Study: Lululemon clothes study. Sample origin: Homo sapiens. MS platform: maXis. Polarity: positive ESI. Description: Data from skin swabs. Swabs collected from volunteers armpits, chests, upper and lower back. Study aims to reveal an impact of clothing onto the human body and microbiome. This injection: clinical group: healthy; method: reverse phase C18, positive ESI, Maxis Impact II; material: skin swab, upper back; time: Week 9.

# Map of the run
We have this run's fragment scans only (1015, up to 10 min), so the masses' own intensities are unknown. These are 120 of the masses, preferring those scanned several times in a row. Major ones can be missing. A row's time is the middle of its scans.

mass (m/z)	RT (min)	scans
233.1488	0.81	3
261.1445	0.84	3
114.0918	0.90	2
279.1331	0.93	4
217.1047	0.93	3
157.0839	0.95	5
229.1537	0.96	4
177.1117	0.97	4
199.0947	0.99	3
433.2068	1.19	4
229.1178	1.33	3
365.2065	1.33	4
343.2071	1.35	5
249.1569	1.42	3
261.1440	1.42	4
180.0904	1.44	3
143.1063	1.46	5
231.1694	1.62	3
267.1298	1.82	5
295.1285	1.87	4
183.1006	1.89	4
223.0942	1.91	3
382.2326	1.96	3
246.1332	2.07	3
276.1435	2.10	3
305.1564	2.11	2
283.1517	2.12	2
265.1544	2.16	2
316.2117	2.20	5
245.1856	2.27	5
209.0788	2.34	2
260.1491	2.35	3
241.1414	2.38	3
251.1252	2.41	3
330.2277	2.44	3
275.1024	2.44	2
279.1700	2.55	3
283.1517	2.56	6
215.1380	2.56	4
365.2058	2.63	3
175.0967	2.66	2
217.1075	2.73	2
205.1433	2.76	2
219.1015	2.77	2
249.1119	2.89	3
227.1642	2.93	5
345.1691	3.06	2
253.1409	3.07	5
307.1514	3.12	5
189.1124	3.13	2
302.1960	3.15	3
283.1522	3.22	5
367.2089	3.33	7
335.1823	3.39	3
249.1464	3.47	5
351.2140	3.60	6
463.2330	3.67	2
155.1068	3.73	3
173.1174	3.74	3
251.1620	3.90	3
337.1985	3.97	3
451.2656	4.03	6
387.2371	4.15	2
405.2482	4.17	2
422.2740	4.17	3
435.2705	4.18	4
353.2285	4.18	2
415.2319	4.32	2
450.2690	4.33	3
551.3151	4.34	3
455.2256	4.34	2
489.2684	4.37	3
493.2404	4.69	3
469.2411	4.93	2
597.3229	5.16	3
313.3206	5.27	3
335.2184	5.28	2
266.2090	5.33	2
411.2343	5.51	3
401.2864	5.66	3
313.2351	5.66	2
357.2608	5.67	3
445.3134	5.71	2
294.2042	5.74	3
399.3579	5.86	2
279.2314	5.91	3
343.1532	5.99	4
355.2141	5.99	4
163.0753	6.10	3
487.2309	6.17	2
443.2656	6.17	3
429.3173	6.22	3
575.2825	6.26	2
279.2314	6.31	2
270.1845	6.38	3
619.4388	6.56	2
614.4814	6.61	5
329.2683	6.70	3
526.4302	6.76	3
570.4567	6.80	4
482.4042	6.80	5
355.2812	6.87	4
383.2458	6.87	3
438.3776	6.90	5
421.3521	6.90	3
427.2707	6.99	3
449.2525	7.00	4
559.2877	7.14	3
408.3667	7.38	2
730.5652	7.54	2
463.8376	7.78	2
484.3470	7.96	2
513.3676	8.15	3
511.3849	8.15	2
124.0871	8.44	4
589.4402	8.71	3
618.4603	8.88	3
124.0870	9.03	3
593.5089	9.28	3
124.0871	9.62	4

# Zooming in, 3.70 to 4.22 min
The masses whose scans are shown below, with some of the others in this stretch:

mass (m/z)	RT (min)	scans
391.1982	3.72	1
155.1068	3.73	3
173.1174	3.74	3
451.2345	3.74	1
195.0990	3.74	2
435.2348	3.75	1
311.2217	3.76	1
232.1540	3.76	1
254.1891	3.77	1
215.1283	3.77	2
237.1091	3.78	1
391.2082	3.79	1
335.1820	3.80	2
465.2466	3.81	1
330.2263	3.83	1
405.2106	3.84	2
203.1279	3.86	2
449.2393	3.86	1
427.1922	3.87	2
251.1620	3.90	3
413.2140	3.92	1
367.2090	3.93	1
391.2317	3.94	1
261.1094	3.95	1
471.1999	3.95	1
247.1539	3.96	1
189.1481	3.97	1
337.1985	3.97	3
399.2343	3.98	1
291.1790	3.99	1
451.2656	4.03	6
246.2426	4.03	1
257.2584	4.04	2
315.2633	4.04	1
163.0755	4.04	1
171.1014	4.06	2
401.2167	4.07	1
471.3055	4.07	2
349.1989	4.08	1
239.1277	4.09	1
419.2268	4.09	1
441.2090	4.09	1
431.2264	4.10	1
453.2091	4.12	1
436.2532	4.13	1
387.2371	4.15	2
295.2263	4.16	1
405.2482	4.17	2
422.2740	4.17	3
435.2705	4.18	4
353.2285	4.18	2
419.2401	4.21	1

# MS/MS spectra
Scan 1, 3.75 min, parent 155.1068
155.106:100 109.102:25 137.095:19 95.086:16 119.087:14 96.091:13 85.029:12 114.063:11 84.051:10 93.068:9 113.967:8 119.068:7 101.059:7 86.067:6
Ion formula C9H15O2+; adduct and structure open. Estimated probability 1.00. Class: Lactones.
Peak formulas, by exact mass:
  85.029 C4H5O2+
  93.068 C7H9+
  95.086 C7H11+
  101.059 C5H9O2+
  109.102 C8H13+
  119.087 C9H11+
  137.095 C9H13O+
  155.106 C9H15O2+ precursor

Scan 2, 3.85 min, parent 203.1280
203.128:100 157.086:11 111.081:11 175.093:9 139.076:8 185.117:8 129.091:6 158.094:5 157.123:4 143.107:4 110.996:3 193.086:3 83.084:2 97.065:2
Ion C10H19O4+, likely [M+H]+ of C10H18O4; structure open. Estimated probability 0.95.
Ranked candidates for C10H18O4 [M+H]+:
  8-ethoxy-8-oxooctanoic acid, CCOC(=O)CCCCCCC(=O)O, p=15%
  something else, p=85%
Peak formulas, by exact mass:
  83.084 C6H11+
  97.065 C6H9O+
  111.081 C7H11O+
  129.091 C7H13O2+
  139.076 C8H11O2+
  143.107 C8H15O2+
  157.086 C8H13O3+
  157.123 C9H17O2+
  185.117 C10H17O3+
  203.128 C10H19O4+ precursor

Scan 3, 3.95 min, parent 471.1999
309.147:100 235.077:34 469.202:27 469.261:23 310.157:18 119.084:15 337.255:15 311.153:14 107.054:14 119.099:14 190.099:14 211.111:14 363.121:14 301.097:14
Ion formula probably C26H31O8+. A better scan would help confirm this. Much of the strong signal is not assigned to this ion.

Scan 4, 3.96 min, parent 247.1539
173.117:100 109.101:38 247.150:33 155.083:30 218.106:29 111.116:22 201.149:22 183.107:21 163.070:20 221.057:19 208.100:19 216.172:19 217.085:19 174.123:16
Ion formula probably C12H23O5+. A better scan would help confirm this. Much of the strong signal is not assigned to this ion.

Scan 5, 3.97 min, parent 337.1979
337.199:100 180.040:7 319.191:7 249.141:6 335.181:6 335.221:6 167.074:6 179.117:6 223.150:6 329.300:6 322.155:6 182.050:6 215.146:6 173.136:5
Ion formula probably C15H25N6O3+. A better scan would help confirm this.

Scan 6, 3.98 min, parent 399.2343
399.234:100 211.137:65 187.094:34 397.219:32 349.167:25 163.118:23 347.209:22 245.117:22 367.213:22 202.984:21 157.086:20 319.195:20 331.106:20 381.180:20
Ion formula C19H36NaO7+; adduct and structure open. This ion alone may not settle the call.

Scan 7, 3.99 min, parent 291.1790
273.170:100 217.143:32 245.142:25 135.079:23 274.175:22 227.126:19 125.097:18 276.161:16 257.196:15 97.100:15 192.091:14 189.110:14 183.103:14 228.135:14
Ion formula probably C14H27O6+. Estimated probability 0.57.
Ranked candidates for C14H26O6 [M+H]+:
  9-O-(2,3-dihydroxypropyl) 1-O-ethyl nonanedioate, CCOC(=O)CCCCCCCC(=O)OCC(O)CO (in silico), p=13%
  something else, p=87%
Peak formulas, by exact mass:
  97.100 C7H13+
  125.097 C8H13O+
  135.079 C9H11O+
  189.110 C9H17O4+
  217.143 C11H21O4+
  227.126 C12H19O4+
  273.170 C14H25O5+

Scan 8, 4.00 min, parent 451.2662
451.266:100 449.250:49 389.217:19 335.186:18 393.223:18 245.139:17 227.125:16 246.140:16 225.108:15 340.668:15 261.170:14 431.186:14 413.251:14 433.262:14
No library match. No formula scored well.

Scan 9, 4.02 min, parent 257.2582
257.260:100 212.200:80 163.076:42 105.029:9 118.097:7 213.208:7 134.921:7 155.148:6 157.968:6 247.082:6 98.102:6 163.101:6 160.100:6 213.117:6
[M+H]+ of C15H32N2O, probably N-[3-(dimethylamino)propyl]decanamide, CCCCCCCCCC(=O)NCCCN(C)C. A better scan would help confirm this. Estimated probability 0.72.
Ranked candidates for C15H32N2O [M+H]+:
  N-[3-(dimethylamino)propyl]decanamide, CCCCCCCCCC(=O)NCCCN(C)C, p=72%
  something else, p=28%
Peak formulas, by exact mass:
  212.200 C13H26NO+
  257.260 C15H33N2O+ precursor

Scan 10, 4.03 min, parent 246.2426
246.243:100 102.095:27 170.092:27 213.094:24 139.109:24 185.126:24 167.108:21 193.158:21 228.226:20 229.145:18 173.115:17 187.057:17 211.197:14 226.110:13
Ion formula probably C14H32NO2+. A better scan would help confirm this. Much of the strong signal is not assigned to this ion.

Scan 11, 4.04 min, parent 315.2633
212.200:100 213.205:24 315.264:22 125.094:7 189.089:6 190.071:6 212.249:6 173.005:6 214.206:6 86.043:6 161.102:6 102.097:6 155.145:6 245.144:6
Ion formula C17H35N2O3+; adduct and structure open. A better scan would help confirm this. Estimated probability 0.95.
Ranked candidates for C17H34N2O3 [M+H]+:
  2-[3-(decanoylamino)propyl-dimethylazaniumyl]acetate, CCCCCCCCCC(=O)NCCC[N+](C)(C)CC(=O)[O-], p=48%
  something else, p=52%
Peak formulas, by exact mass:
  125.094 C8H13O+
  155.145 C10H19O+
  212.200 C13H26NO+
  315.264 C17H35N2O3+ precursor

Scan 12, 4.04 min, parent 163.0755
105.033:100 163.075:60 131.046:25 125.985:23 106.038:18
Ion formula C10H11O2+; adduct and structure open. A better scan would help confirm this. Estimated probability 0.97.
Peak formulas, by exact mass:
  105.033 C7H5O+
  163.075 C10H11O2+ precursor

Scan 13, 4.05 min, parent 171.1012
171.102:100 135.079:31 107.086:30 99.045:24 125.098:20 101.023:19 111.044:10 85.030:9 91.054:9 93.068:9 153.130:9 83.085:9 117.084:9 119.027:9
Ion formula probably C9H15O3+. Estimated probability 0.86.
Ranked candidates for C9H14O3 [M+H]+:
  CC1CC(O)C2CC(=O)OCC12, p=4%
  5-methyl-3-(2-oxobutyl)-dihydrofuran-2-one, CCC(=O)CC1CC(C)OC1=O, p=4%
  3-ethylidene-4-(2-hydroxyethyl)oxan-2-one, CC=C1C(=O)OCCC1CCO, p=4%
  something else, p=88%
Peak formulas, by exact mass:
  83.085 C6H11+
  85.030 C4H5O2+
  91.054 C7H7+
  93.068 C7H9+
  99.045 C5H7O2+
  101.023 C4H5O3+
  107.086 C8H11+
  111.044 C6H7O2+
  125.098 C8H13O+
  135.079 C9H11O+
  171.102 C9H15O3+ precursor

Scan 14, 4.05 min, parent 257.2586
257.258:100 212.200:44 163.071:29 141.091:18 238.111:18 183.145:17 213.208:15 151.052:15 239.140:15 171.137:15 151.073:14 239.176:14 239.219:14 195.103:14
Ion formula C15H33N2O+; adduct and structure open. A better scan would help confirm this. Much of the strong signal is not assigned to this ion.

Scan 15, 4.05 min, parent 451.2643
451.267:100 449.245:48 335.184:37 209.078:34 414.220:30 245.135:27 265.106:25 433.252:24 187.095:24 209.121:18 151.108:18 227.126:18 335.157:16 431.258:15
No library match. No formula scored well. Mass differences fit H2O to 433.252, HF to 431.258.

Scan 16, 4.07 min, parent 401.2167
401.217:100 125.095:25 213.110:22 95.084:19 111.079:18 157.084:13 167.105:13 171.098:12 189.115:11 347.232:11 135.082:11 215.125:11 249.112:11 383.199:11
Ion formula probably C20H33O8+. This ion alone may not settle the call.

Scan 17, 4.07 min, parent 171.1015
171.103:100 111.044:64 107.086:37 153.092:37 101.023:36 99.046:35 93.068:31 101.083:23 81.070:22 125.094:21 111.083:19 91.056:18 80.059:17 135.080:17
Ion formula C9H15O3+; adduct and structure open. Estimated probability 0.99.
Peak formulas, by exact mass:
  81.070 C6H9+
  91.056 C7H7+
  93.068 C7H9+
  99.046 C5H7O2+
  101.023 C4H5O3+
  107.086 C8H11+
  111.044 C6H7O2+
  135.080 C9H11O+
  153.092 C9H13O2+
  171.103 C9H15O3+ precursor

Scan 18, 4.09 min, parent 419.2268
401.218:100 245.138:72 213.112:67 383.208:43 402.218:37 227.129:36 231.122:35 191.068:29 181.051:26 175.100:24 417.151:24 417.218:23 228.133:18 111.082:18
Ion formula probably C20H35O9+.
Peak formulas, by exact mass:
  111.082 C7H11O+
  181.051 C9H9O4+
  191.068 C11H11O3+
  213.112 C11H17O4+
  227.129 C12H19O4+
  231.122 C11H19O5+
  245.138 C12H21O5+
  383.208 C20H31O7+
  401.218 C20H33O8+

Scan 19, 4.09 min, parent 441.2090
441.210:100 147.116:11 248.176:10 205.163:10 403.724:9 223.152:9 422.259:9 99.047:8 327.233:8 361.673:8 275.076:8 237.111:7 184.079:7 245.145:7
Ion formula C20H34NaO9+; adduct and structure open. This ion alone may not settle the call.

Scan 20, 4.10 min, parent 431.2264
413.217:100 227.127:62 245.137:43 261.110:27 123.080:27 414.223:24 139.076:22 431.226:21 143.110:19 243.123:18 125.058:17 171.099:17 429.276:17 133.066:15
Ion C21H35O9+, likely [M+H]+ of C21H34O9; structure open. A better scan would help confirm this. Estimated probability 0.74.
Peak formulas, by exact mass:
  123.080 C8H11O+
  125.058 C7H9O2+
  133.066 C9H9O+
  139.076 C8H11O2+
  227.127 C12H19O4+
  243.123 C12H19O5+
  245.137 C12H21O5+
  413.217 C21H33O8+
  431.226 C21H35O9+ precursor

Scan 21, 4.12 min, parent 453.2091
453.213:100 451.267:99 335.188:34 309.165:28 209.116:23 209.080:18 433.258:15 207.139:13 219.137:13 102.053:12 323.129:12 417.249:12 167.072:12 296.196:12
Comes out with scan 20, and together they fit one molecule, C21H34O9, as [M+H]+ there and [M+Na]+ here. So this ion is probably C21H34NaO9+.

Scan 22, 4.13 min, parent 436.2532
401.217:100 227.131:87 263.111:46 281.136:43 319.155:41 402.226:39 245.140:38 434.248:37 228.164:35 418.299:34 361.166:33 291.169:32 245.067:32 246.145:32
Ion formula C20H38NO9+; adduct and structure open. A better scan would help confirm this. Estimated probability 0.92.
Peak formulas, by exact mass:
  245.140 C12H21O5+
  263.111 C11H19O7+
  319.155 C18H23O5+
  401.217 C20H33O8+

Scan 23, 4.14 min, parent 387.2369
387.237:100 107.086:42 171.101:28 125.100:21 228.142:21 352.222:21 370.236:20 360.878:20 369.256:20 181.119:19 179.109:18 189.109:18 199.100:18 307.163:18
Ion formula C20H35O7+; adduct and structure open. This ion alone may not settle the call. Much of the strong signal is not assigned to this ion.

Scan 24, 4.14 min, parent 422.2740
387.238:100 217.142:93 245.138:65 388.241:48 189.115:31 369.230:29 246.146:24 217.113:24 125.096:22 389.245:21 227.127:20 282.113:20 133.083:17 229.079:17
Ion formula C20H40NO8+; adduct and structure open. Estimated probability 0.98. Class: Fatty Acyls. A better scan would help confirm this.
Peak formulas, by exact mass:
  125.096 C8H13O+
  217.142 C11H21O4+
  227.127 C12H19O4+
  245.138 C12H21O5+
  369.230 C20H33O6+
  387.238 C20H35O7+

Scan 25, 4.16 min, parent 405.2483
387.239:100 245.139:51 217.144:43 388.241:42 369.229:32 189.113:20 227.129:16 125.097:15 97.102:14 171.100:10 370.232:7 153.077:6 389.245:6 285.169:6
Ion formula probably C20H37O8+.
Peak formulas, by exact mass:
  97.102 C7H13+
  125.097 C8H13O+
  153.077 C5H13O5+
  171.100 C9H15O3+
  189.113 C9H17O4+
  217.144 C11H21O4+
  227.129 C12H19O4+
  245.139 C12H21O5+
  285.169 C15H25O5+
  369.229 C20H33O6+
  387.239 C20H35O7+

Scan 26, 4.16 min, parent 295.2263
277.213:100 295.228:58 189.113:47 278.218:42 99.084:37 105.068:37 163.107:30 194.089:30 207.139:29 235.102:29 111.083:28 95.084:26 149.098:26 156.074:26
Ion formula C18H31O3+; adduct and structure open.

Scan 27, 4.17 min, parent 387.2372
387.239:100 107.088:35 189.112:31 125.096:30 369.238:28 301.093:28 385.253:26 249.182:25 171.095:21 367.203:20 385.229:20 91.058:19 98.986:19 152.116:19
Ion formula C20H35O7+; adduct and structure open. This ion alone may not settle the call. Much of the strong signal is not assigned to this ion.

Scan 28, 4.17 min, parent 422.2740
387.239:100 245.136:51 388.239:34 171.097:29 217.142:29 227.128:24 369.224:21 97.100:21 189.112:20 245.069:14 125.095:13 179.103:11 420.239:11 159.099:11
Ion formula probably C21H38F2NO5+. A better scan would help confirm this. Estimated probability 0.72.
Ranked candidates for C21H34F2O5 [M+NH4]+:
  cobiprostone, CCC(C)CC(F)(F)C1(O)CCC2C(CC(=O)C2CCCCCCC(=O)O)O1, p=30%
  something else, p=70%
Peak formulas, by exact mass:
  97.100 C7H13+
  125.095 C8H13O+
  159.099 C9H13F2+
  171.097 C10H13F2+
  189.112 C9H17O4+
  369.224 C21H31F2O3+

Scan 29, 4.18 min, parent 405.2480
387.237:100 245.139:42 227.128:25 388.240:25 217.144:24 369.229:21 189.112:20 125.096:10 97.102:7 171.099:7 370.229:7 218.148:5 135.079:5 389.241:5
Ion formula probably C20H37O8+.
Peak formulas, by exact mass:
  97.102 C7H13+
  125.096 C8H13O+
  135.079 C9H11O+
  189.112 C9H17O4+
  217.144 C11H21O4+
  227.128 C12H19O4+
  245.139 C12H21O5+
  369.229 C20H33O6+
  387.237 C20H35O7+

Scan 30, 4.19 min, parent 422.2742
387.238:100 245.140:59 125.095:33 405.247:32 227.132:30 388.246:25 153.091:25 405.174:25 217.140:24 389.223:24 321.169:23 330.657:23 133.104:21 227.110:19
Ion formula probably C21H38F2NO5+. A better scan would help confirm this. Estimated probability 0.72.
Peak formulas, by exact mass:
  125.095 C8H13O+
  133.104 C7H14FO+
  245.140 C12H21O5+
  387.238 C21H33F2O4+
  388.246 C20H35FNO5+
  405.247 C21H35F2O5+

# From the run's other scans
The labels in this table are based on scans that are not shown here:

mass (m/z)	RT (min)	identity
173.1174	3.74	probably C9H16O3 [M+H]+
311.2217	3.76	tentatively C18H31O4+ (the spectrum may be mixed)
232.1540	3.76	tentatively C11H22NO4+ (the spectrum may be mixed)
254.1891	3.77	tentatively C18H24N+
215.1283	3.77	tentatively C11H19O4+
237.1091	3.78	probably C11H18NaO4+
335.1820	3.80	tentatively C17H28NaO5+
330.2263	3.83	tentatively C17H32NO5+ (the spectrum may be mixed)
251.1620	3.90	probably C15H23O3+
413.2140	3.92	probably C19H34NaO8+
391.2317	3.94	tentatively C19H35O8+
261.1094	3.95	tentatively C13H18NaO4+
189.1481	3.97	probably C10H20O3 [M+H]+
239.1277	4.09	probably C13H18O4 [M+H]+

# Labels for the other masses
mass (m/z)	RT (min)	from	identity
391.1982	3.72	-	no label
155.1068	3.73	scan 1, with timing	probably [M+H-H2O]+ of the molecule that gives 173.1174 (C9H16O3)
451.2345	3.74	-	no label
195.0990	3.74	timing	probably [M+Na]+ of the molecule that gives 173.1174 (C9H16O3)
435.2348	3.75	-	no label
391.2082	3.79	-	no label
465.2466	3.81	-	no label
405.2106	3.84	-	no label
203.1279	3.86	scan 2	probably C10H18O4 [M+H]+
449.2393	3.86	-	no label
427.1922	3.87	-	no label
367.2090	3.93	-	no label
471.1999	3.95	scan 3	tentatively C26H31O8+ (the spectrum may be mixed)
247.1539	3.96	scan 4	tentatively C12H23O5+ (the spectrum may be mixed)
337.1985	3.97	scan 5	tentatively C15H25N6O3+
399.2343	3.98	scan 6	probably C19H36NaO7+
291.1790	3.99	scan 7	tentatively C14H27O6+
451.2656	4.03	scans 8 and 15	no label
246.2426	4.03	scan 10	tentatively C14H32NO2+ (the spectrum may be mixed)
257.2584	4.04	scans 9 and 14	likely N-[3-(dimethylamino)propyl]decanamide, C15H32N2O [M+H]+, usually a lab contaminant
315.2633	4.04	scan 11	probably C17H35N2O3+
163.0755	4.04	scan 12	probably C10H11O2+
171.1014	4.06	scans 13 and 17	tentatively C9H15O3+
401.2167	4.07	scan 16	tentatively C20H33O8+
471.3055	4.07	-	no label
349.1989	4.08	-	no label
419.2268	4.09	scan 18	tentatively C20H35O9+
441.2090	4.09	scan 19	probably C20H34NaO9+
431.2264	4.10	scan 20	probably C21H34O9 [M+H]+
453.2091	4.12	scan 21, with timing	probably [M+Na]+ of the molecule that gives 431.2264 (C21H34O9)
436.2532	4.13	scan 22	probably C20H38NO9+
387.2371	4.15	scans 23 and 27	probably C20H35O7+ (the spectrum may be mixed)
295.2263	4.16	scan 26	probably C18H31O3+
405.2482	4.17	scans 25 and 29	tentatively C20H37O8+
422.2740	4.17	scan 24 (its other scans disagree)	probably C20H40NO8+
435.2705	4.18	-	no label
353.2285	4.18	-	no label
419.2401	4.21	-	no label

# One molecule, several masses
- At 3.74 min, 3 masses probably come from one molecule, C9H16O3: 173.1174 [M+H]+, 195.0990 [M+Na]+ and 155.1068 [M+H-H2O]+.
- At 4.10 min, 2 masses probably come from one molecule, C21H34O9: 431.2264 [M+H]+ and 453.2091 [M+Na]+.